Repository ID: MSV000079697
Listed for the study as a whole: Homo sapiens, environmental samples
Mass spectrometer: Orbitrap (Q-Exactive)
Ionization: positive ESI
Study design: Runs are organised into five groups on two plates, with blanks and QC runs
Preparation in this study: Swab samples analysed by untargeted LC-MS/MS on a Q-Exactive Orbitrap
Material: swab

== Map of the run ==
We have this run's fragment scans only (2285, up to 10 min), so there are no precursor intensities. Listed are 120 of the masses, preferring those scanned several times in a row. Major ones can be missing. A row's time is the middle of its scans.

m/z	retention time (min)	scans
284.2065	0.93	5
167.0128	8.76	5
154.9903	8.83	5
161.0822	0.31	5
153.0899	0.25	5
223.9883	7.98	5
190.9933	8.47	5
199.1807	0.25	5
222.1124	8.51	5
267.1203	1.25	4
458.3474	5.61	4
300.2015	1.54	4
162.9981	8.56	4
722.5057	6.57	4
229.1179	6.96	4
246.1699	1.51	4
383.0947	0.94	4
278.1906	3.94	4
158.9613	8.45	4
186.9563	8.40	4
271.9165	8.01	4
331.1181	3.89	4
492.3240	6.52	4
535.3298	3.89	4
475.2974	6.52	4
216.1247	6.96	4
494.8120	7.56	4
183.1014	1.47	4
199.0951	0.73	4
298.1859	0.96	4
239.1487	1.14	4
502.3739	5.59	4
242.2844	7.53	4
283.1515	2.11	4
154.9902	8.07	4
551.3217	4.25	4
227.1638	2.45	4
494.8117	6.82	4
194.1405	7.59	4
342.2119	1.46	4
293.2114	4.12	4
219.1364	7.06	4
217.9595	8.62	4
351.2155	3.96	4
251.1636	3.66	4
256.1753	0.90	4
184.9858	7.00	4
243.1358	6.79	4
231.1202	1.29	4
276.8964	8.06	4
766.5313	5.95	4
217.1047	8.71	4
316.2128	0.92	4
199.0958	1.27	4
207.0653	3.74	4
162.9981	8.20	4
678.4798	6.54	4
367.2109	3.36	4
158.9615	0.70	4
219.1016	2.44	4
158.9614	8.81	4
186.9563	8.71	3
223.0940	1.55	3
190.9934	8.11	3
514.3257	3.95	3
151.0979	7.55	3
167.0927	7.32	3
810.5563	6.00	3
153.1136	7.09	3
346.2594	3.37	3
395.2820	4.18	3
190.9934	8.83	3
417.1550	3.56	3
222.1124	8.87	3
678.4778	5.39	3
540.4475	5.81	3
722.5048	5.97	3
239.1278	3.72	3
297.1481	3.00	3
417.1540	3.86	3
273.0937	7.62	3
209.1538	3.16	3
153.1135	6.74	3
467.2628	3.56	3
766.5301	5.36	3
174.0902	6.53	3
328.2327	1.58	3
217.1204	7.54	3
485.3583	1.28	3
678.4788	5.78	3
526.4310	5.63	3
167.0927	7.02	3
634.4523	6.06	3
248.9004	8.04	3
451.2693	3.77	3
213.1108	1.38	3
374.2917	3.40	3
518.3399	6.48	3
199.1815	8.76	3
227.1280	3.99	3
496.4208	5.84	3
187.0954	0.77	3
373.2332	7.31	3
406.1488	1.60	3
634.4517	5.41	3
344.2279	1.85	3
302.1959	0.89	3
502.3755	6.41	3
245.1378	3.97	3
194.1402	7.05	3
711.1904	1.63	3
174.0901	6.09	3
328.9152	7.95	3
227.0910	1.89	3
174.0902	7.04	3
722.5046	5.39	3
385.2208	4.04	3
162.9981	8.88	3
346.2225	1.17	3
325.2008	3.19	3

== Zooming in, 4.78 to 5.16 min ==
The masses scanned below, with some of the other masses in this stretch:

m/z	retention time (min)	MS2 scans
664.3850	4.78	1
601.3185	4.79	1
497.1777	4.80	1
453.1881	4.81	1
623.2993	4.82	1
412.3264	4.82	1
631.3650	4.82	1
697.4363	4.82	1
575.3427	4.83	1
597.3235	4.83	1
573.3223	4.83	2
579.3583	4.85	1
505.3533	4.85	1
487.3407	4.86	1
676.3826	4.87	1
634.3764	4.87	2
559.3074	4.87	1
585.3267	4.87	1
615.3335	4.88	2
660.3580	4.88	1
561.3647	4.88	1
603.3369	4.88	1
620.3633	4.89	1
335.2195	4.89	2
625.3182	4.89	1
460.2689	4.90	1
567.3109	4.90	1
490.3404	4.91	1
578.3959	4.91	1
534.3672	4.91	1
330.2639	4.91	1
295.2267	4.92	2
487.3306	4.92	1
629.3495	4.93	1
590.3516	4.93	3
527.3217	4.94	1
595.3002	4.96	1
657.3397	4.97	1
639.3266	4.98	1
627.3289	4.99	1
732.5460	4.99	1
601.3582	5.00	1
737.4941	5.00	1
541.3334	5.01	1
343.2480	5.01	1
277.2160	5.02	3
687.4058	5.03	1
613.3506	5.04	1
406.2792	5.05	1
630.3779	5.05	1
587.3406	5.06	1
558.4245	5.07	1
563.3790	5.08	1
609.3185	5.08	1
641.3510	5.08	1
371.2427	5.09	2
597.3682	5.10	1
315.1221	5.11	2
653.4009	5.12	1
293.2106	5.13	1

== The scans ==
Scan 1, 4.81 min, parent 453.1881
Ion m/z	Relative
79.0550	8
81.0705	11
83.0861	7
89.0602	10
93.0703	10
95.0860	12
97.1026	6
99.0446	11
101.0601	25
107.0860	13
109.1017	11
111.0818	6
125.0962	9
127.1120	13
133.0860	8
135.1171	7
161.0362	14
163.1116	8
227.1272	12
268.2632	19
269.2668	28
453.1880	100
By mass alone: 135.1171 C10H15+, 127.1120 C8H15O+, 109.1017 C8H13+, 107.0860 C8H11+, 101.0601 C5H9O2+, 99.0446 C5H7O2+, 95.0860 C7H11+, 93.0703 C7H9+, 89.0602 C4H9O2+, 83.0861 C6H11+, 81.0705 C6H9+, 79.0550 C6H7+. Often a marker: 89.0602 (polyethylene glycol unit); isomers are possible. No confident formula. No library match.

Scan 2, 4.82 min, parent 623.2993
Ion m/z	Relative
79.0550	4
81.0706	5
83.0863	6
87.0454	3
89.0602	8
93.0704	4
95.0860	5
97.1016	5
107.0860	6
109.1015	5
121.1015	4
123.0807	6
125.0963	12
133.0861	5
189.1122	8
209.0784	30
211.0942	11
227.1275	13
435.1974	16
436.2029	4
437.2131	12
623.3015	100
Tentative composition C30H48NaO12+.
Peaks: 79.0550 C6H7+; 81.0706 C6H9+; 83.0863 C6H11+; 89.0602 C4H9O2+; 93.0704 C7H9+; 95.0860 C7H11+; 97.1016 C7H13+; 107.0860 C8H11+; 109.1015 C8H13+; 121.1015 C9H13+; 189.1122 C9H17O4+; 209.0784 C9H14NaO4+; 211.0942 C9H16NaO4+; 227.1275 C12H19O4+; 435.1974 C21H32NaO8+; 437.2131 C21H34NaO8+; 623.3015 C30H48NaO12+ (precursor)

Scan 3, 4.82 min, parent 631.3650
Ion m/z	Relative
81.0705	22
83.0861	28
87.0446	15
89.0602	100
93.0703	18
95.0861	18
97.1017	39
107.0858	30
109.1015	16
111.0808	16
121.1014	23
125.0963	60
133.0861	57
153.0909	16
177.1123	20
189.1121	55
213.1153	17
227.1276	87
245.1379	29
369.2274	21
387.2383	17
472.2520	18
By mass alone: 121.1014 C9H13+, 111.0808 C7H11O+, 109.1015 C8H13+, 107.0858 C8H11+, 97.1017 C7H13+, 95.0861 C7H11+, 93.0703 C7H9+, 89.0602 C4H9O2+, 87.0446 C4H7O2+, 83.0861 C6H11+, 81.0705 C6H9+. Often a marker: 89.0602 (polyethylene glycol unit); isomers are possible. No confident formula. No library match.

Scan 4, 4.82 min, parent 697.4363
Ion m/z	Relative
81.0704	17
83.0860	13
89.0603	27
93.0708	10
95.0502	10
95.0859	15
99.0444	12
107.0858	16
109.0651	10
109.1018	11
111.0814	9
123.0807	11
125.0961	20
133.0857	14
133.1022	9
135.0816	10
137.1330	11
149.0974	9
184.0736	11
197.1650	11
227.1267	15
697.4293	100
By mass alone: 137.1330 C10H17+, 109.1018 C8H13+, 109.0651 C7H9O+, 107.0858 C8H11+, 99.0444 C5H7O2+, 95.0859 C7H11+, 89.0603 C4H9O2+, 83.0860 C6H11+, 81.0704 C6H9+. Often a marker: 89.0603 (polyethylene glycol unit); isomers are possible. No confident formula. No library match.

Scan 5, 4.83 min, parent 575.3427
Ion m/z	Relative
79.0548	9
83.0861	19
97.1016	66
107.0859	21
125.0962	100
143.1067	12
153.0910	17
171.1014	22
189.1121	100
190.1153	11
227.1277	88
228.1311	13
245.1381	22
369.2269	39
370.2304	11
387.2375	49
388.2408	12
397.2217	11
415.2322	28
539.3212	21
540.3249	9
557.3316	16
Tentative composition C29H51O11+.
Peaks: 79.0548 C6H7+; 83.0861 C6H11+; 97.1016 C7H13+; 107.0859 C8H11+; 143.1067 C8H15O2+; 153.0910 C9H13O2+; 171.1014 C9H15O3+; 189.1121 C9H17O4+; 227.1277 C12H19O4+; 245.1381 C12H21O5+; 369.2269 C20H33O6+; 387.2375 C20H35O7+; 397.2217 C21H33O7+; 415.2322 C21H35O8+; 539.3212 C29H47O9+ (loss of 2 H2O); 557.3316 C29H49O10+ (loss of H2O)

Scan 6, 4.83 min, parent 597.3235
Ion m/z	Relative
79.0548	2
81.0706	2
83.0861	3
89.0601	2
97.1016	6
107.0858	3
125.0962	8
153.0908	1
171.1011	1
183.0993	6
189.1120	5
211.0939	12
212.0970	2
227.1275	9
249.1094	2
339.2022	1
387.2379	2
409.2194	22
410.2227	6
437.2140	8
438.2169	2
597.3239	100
Tentative composition C29H50NaO11+.
Peaks: 79.0548 C6H7+; 81.0706 C6H9+; 83.0861 C6H11+; 89.0601 C4H9O2+; 97.1016 C7H13+; 107.0858 C8H11+; 153.0908 C9H13O2+; 171.1011 C9H15O3+; 183.0993 C8H16NaO3+; 189.1120 C9H17O4+; 211.0939 C9H16NaO4+; 227.1275 C12H19O4+; 249.1094 C12H18NaO4+; 339.2022 C15H31O8+; 387.2379 C20H35O7+; 409.2194 C20H34NaO7+; 437.2140 C21H34NaO8+; 597.3239 C29H50NaO11+ (precursor)

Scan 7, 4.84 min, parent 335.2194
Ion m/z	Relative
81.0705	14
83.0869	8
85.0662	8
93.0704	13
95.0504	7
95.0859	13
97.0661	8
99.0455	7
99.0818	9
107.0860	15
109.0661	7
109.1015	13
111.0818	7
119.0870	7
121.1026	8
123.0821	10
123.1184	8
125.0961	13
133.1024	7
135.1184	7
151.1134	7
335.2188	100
Composition C18H32NaO4+; not identified further. A better scan would help confirm this.

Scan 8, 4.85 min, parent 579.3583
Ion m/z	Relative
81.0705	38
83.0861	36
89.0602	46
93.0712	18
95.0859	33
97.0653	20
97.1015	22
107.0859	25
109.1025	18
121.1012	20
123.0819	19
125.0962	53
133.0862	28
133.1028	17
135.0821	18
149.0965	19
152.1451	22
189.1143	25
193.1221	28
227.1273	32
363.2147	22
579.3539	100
By mass alone: 149.0965 C10H13O+, 121.1012 C9H13+, 107.0859 C8H11+, 97.1015 C7H13+, 97.0653 C6H9O+, 95.0859 C7H11+, 89.0602 C4H9O2+, 83.0861 C6H11+, 81.0705 C6H9+. Often a marker: 89.0602 (polyethylene glycol unit); isomers are possible. No confident formula. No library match.

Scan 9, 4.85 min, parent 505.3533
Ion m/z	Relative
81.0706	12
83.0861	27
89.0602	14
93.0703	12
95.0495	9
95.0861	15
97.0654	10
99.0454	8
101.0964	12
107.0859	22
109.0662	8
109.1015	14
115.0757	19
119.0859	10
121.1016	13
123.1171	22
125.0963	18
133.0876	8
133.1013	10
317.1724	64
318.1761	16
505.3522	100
Tentative composition C30H49O6+. A better scan would help confirm this.
Peaks: 81.0706 C6H9+; 83.0861 C6H11+; 93.0703 C7H9+; 95.0495 C6H7O+; 95.0861 C7H11+; 97.0654 C6H9O+; 101.0964 C6H13O+; 107.0859 C8H11+; 109.1015 C8H13+; 115.0757 C6H11O2+; 119.0859 C9H11+; 121.1016 C9H13+; 123.1171 C9H15+; 505.3522 C30H49O6+ (precursor)

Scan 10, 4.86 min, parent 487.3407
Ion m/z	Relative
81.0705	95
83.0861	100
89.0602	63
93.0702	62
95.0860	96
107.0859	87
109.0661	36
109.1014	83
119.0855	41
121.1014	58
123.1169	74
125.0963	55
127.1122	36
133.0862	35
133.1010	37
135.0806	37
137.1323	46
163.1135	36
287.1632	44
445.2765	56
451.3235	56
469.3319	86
Tentative composition C30H47O5+. A better scan would help confirm this.
Peaks: 81.0705 C6H9+; 83.0861 C6H11+; 93.0702 C7H9+; 95.0860 C7H11+; 107.0859 C8H11+; 109.1014 C8H13+; 119.0855 C9H11+; 121.1014 C9H13+; 123.1169 C9H15+; 127.1122 C8H15O+; 137.1323 C10H17+; 287.1632 C18H23O3+; 469.3319 C30H45O4+ (loss of H2O)

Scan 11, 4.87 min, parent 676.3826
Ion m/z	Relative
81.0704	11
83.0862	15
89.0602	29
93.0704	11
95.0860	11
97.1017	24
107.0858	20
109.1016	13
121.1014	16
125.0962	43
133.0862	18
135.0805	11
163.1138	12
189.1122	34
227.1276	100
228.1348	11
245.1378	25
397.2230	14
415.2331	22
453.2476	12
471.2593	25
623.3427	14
By mass alone: 121.1014 C9H13+, 109.1016 C8H13+, 107.0858 C8H11+, 97.1017 C7H13+, 95.0860 C7H11+, 93.0704 C7H9+, 89.0602 C4H9O2+, 83.0862 C6H11+, 81.0704 C6H9+. Often a marker: 89.0602 (polyethylene glycol unit); isomers are possible. Candidate ion formulas, none certain: C32H58N3O10S+ 0.13. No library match.

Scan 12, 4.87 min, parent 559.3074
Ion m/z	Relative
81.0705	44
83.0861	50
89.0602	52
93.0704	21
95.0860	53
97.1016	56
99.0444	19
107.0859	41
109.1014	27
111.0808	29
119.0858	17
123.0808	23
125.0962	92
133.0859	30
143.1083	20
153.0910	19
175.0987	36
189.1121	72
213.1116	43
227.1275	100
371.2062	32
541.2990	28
Neutral losses: H2O to 541.2990. Candidate ion formulas, none certain: C23H47N2O13+ 0.54; C26H48NaO11+ 0.10. If right, neutral C23H46N2O13, [M+H]+. Under C23H47N2O13+: fragment formulas: 541.2990 C23H45N2O12+, 227.1275 C12H19O4+, 213.1116 C11H17O4+, 189.1121 C9H17O4+, 153.0910 C9H13O2+, 119.0858 C9H11+, 111.0808 C7H11O+, 109.1014 C8H13+, 107.0859 C8H11+, 99.0444 C5H7O2+, 97.1016 C7H13+, 95.0860 C7H11+, 93.0704 C7H9+, 89.0602 C4H9O2+, 83.0861 C6H11+, 81.0705 C6H9+. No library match.

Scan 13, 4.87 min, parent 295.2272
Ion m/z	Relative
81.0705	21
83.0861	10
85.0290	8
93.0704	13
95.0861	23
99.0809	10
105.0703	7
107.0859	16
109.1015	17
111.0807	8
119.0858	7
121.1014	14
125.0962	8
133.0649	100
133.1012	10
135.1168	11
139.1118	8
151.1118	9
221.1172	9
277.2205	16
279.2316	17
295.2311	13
Composition C18H31O3+; not identified further.
Peaks: 81.0705 C6H9+; 83.0861 C6H11+; 85.0290 C4H5O2+; 93.0704 C7H9+; 95.0861 C7H11+; 99.0809 C6H11O+; 105.0703 C8H9+; 107.0859 C8H11+; 109.1015 C8H13+; 111.0807 C7H11O+; 119.0858 C9H11+; 121.1014 C9H13+; 133.0649 C9H9O+; 135.1168 C10H15+; 139.1118 C9H15O+; 151.1118 C10H15O+

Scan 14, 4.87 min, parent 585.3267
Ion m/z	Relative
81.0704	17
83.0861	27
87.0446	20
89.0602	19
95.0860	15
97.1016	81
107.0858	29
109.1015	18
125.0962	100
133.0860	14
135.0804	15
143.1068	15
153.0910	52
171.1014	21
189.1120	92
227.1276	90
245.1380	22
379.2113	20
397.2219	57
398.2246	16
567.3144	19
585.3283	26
Tentative composition C30H49O11+.
Peaks: 81.0704 C6H9+; 83.0861 C6H11+; 87.0446 C4H7O2+; 89.0602 C4H9O2+; 95.0860 C7H11+; 97.1016 C7H13+; 107.0858 C8H11+; 109.1015 C8H13+; 143.1068 C8H15O2+; 153.0910 C9H13O2+; 171.1014 C9H15O3+; 189.1120 C9H17O4+; 227.1276 C12H19O4+; 245.1380 C12H21O5+; 379.2113 C21H31O6+; 397.2219 C21H33O7+; 567.3144 C30H47O10+ (loss of H2O); 585.3283 C30H49O11+ (precursor)

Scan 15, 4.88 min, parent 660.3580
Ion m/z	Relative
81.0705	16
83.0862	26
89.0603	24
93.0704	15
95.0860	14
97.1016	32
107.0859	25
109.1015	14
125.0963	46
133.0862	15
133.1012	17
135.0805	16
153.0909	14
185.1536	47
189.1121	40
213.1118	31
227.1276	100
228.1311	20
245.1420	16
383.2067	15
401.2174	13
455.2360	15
Tentative composition C32H54NO13+. The call may need more than this one scan.
Peaks: 81.0705 C6H9+; 83.0862 C6H11+; 89.0603 C4H9O2+; 93.0704 C7H9+; 95.0860 C7H11+; 97.1016 C7H13+; 107.0859 C8H11+; 109.1015 C8H13+; 153.0909 C9H13O2+; 185.1536 C11H21O2+; 189.1121 C9H17O4+; 213.1118 C11H17O4+; 227.1276 C12H19O4+; 245.1420 C15H19NO2+•; 383.2067 C20H31O7+; 401.2174 C20H33O8+

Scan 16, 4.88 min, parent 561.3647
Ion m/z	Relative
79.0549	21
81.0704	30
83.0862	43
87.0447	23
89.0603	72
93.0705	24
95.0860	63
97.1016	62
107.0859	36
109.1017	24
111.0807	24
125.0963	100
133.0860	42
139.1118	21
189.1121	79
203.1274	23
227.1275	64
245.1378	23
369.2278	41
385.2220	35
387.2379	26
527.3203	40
By mass alone: 139.1118 C9H15O+, 111.0807 C7H11O+, 109.1017 C8H13+, 107.0859 C8H11+, 97.1016 C7H13+, 95.0860 C7H11+, 93.0705 C7H9+, 89.0603 C4H9O2+, 87.0447 C4H7O2+, 83.0862 C6H11+, 81.0704 C6H9+, 79.0549 C6H7+. Often a marker: 89.0603 (polyethylene glycol unit); isomers are possible. Candidate ion formulas, none certain: C29H53O10+ 0.28. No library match.

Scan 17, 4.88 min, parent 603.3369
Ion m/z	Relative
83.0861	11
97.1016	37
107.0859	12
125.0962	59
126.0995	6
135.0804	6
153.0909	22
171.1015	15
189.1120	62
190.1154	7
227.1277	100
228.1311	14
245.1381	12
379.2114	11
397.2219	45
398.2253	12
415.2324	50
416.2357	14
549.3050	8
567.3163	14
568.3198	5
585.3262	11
Tentative composition C30H51O12+.
Peaks: 83.0861 C6H11+; 97.1016 C7H13+; 107.0859 C8H11+; 153.0909 C9H13O2+; 171.1015 C9H15O3+; 189.1120 C9H17O4+; 227.1277 C12H19O4+; 245.1381 C12H21O5+; 379.2114 C21H31O6+; 397.2219 C21H33O7+; 415.2324 C21H35O8+; 549.3050 C30H45O9+ (loss of 3 H2O); 567.3163 C30H47O10+ (loss of 2 H2O); 585.3262 C30H49O11+ (loss of H2O)

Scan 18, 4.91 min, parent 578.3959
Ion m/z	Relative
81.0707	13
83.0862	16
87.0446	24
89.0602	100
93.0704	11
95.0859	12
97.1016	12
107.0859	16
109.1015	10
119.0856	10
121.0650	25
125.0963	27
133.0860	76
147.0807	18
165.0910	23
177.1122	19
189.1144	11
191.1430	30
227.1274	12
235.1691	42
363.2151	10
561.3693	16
Neutral losses: NH3 to 561.3693. By mass alone: 121.0650 C8H9O+, 119.0856 C9H11+, 109.1015 C8H13+, 107.0859 C8H11+, 97.1016 C7H13+, 95.0859 C7H11+, 93.0704 C7H9+, 89.0602 C4H9O2+, 87.0446 C4H7O2+, 83.0862 C6H11+, 81.0707 C6H9+. Often a marker: 89.0602 (polyethylene glycol unit); isomers are possible. No confident formula. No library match.

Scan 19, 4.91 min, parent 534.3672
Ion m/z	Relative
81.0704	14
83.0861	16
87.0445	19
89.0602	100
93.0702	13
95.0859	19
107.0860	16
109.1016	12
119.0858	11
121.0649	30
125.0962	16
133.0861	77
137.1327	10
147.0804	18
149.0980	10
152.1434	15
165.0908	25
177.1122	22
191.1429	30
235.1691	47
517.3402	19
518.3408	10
Neutral losses: NH3 to 517.3402. By mass alone: 152.1434 C10H18N+, 137.1327 C10H17+, 121.0649 C8H9O+, 119.0858 C9H11+, 109.1016 C8H13+, 107.0860 C8H11+, 95.0859 C7H11+, 93.0702 C7H9+, 89.0602 C4H9O2+, 87.0445 C4H7O2+, 83.0861 C6H11+, 81.0704 C6H9+. Often a marker: 89.0602 (polyethylene glycol unit); isomers are possible. No confident formula. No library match.

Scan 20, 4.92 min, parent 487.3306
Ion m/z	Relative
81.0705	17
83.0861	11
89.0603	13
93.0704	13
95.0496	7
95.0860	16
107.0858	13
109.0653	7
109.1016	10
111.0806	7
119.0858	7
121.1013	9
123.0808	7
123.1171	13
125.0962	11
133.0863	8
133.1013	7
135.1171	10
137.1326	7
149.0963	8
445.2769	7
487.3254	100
By mass alone: 149.0963 C10H13O+, 137.1326 C10H17+, 135.1171 C10H15+, 123.1171 C9H15+, 121.1013 C9H13+, 119.0858 C9H11+, 111.0806 C7H11O+, 109.1016 C8H13+, 109.0653 C7H9O+, 107.0858 C8H11+, 95.0860 C7H11+, 95.0496 C6H7O+, 93.0704 C7H9+, 89.0603 C4H9O2+, 83.0861 C6H11+, 81.0705 C6H9+. Often a marker: 89.0603 (polyethylene glycol unit); isomers are possible. No confident formula. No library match.

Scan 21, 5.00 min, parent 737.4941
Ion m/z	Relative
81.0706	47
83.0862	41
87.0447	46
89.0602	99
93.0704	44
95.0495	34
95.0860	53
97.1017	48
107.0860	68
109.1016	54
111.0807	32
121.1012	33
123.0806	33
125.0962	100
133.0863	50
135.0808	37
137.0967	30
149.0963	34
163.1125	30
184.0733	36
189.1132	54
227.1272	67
By mass alone: 163.1125 C11H15O+, 149.0963 C10H13O+, 137.0967 C9H13O+, 121.1012 C9H13+, 111.0807 C7H11O+, 109.1016 C8H13+, 107.0860 C8H11+, 97.1017 C7H13+, 95.0860 C7H11+, 95.0495 C6H7O+, 93.0704 C7H9+, 89.0602 C4H9O2+, 87.0447 C4H7O2+, 83.0862 C6H11+, 81.0706 C6H9+. Often a marker: 89.0602 (polyethylene glycol unit); isomers are possible. Candidate ion formulas, none certain: C40H69N2O10+ 0.26. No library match.

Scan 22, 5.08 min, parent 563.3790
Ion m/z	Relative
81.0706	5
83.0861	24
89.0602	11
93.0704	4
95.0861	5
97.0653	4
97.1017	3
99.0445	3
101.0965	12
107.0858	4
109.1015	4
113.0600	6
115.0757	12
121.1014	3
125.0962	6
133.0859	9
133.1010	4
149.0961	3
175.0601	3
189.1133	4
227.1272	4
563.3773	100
Tentative composition C27H56NaO10+. This ion alone may not settle the call.
Peaks: 81.0706 C6H9+; 83.0861 C6H11+; 89.0602 C4H9O2+; 93.0704 C7H9+; 95.0861 C7H11+; 97.0653 C6H9O+; 97.1017 C7H13+; 99.0445 C5H7O2+; 101.0965 C6H13O+; 107.0858 C8H11+; 109.1015 C8H13+; 113.0600 C6H9O2+; 115.0757 C6H11O2+; 121.1014 C9H13+; 149.0961 C10H13O+; 175.0601 C7H11O5+; 189.1133 C9H17O4+; 227.1272 C12H19O4+; 563.3773 C27H56NaO10+ (precursor)

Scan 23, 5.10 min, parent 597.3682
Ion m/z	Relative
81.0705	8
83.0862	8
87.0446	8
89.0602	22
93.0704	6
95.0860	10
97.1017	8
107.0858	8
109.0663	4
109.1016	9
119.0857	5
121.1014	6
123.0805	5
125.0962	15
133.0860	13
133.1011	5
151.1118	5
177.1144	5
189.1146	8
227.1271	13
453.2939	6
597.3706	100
By mass alone: 151.1118 C10H15O+, 121.1014 C9H13+, 119.0857 C9H11+, 109.1016 C8H13+, 107.0858 C8H11+, 97.1017 C7H13+, 95.0860 C7H11+, 93.0704 C7H9+, 89.0602 C4H9O2+, 87.0446 C4H7O2+, 83.0862 C6H11+, 81.0705 C6H9+. Often a marker: 89.0602 (polyethylene glycol unit); isomers are possible. No confident formula. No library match.

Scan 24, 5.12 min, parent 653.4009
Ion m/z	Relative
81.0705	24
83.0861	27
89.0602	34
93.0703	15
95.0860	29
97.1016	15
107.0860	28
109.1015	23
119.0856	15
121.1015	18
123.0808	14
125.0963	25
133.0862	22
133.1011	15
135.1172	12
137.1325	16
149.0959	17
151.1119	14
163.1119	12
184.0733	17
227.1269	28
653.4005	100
By mass alone: 163.1119 C11H15O+, 151.1119 C10H15O+, 137.1325 C10H17+, 135.1172 C10H15+, 121.1015 C9H13+, 119.0856 C9H11+, 109.1015 C8H13+, 107.0860 C8H11+, 97.1016 C7H13+, 95.0860 C7H11+, 93.0703 C7H9+, 89.0602 C4H9O2+, 83.0861 C6H11+, 81.0705 C6H9+. Often a marker: 89.0602 (polyethylene glycol unit); isomers are possible. No confident formula. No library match.

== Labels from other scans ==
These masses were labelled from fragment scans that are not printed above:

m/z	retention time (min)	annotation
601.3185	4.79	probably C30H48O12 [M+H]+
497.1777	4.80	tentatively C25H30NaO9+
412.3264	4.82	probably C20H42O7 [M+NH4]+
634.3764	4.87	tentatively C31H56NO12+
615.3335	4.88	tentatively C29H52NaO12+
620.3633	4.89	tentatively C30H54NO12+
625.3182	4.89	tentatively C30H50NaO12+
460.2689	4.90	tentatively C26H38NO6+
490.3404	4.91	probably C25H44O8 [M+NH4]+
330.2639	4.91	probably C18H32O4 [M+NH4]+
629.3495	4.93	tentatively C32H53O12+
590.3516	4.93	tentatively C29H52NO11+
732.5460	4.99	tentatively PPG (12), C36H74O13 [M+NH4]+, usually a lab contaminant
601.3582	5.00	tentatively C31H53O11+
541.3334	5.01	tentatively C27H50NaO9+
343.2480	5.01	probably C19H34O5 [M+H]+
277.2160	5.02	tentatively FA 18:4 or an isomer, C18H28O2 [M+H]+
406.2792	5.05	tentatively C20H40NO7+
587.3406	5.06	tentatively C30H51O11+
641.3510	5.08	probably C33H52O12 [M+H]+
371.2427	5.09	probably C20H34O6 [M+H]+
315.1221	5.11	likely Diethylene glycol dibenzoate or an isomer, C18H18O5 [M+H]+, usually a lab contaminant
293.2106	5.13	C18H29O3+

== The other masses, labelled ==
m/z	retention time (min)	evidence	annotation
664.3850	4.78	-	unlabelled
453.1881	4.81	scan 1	unlabelled
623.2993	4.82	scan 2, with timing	probably [M+Na]+ of the molecule that gives 601.3185 (C30H48O12)
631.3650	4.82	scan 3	unlabelled
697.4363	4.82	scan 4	unlabelled
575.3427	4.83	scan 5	tentatively C29H51O11+
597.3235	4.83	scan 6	tentatively C29H50NaO11+
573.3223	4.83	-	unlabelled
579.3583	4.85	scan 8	unlabelled
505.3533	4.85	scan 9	tentatively C30H49O6+
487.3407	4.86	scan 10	tentatively C30H47O5+
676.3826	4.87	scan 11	unlabelled
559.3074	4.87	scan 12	unlabelled
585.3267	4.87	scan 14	tentatively C30H49O11+
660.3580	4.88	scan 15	tentatively C32H54NO13+
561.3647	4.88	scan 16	unlabelled
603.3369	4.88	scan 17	tentatively C30H51O12+
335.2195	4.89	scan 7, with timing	probably [M+Na]+ of the molecule that gives 330.2639 (C18H32O4)
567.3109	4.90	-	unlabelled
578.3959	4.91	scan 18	unlabelled
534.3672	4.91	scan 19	unlabelled
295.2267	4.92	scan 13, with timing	probably [M+H-H2O]+ of the molecule that gives 330.2639 (C18H32O4)
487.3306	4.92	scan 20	unlabelled
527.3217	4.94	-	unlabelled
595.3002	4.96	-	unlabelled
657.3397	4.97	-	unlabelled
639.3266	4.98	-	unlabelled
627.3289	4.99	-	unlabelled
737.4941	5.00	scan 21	unlabelled
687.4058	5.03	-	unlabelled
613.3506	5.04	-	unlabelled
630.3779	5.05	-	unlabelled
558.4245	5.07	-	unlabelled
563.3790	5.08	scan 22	tentatively C27H56NaO10+
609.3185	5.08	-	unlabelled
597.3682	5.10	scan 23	unlabelled
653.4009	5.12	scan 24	unlabelled

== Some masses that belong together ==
- At 4.79 min, 2 masses probably come from one molecule, C30H48O12: 601.3185 [M+H]+ and 623.2993 [M+Na]+.
- At 4.91 min, 3 masses probably come from one molecule, C18H32O4: 330.2639 [M+NH4]+, 335.2195 [M+Na]+ and 295.2267 [M+H-H2O]+.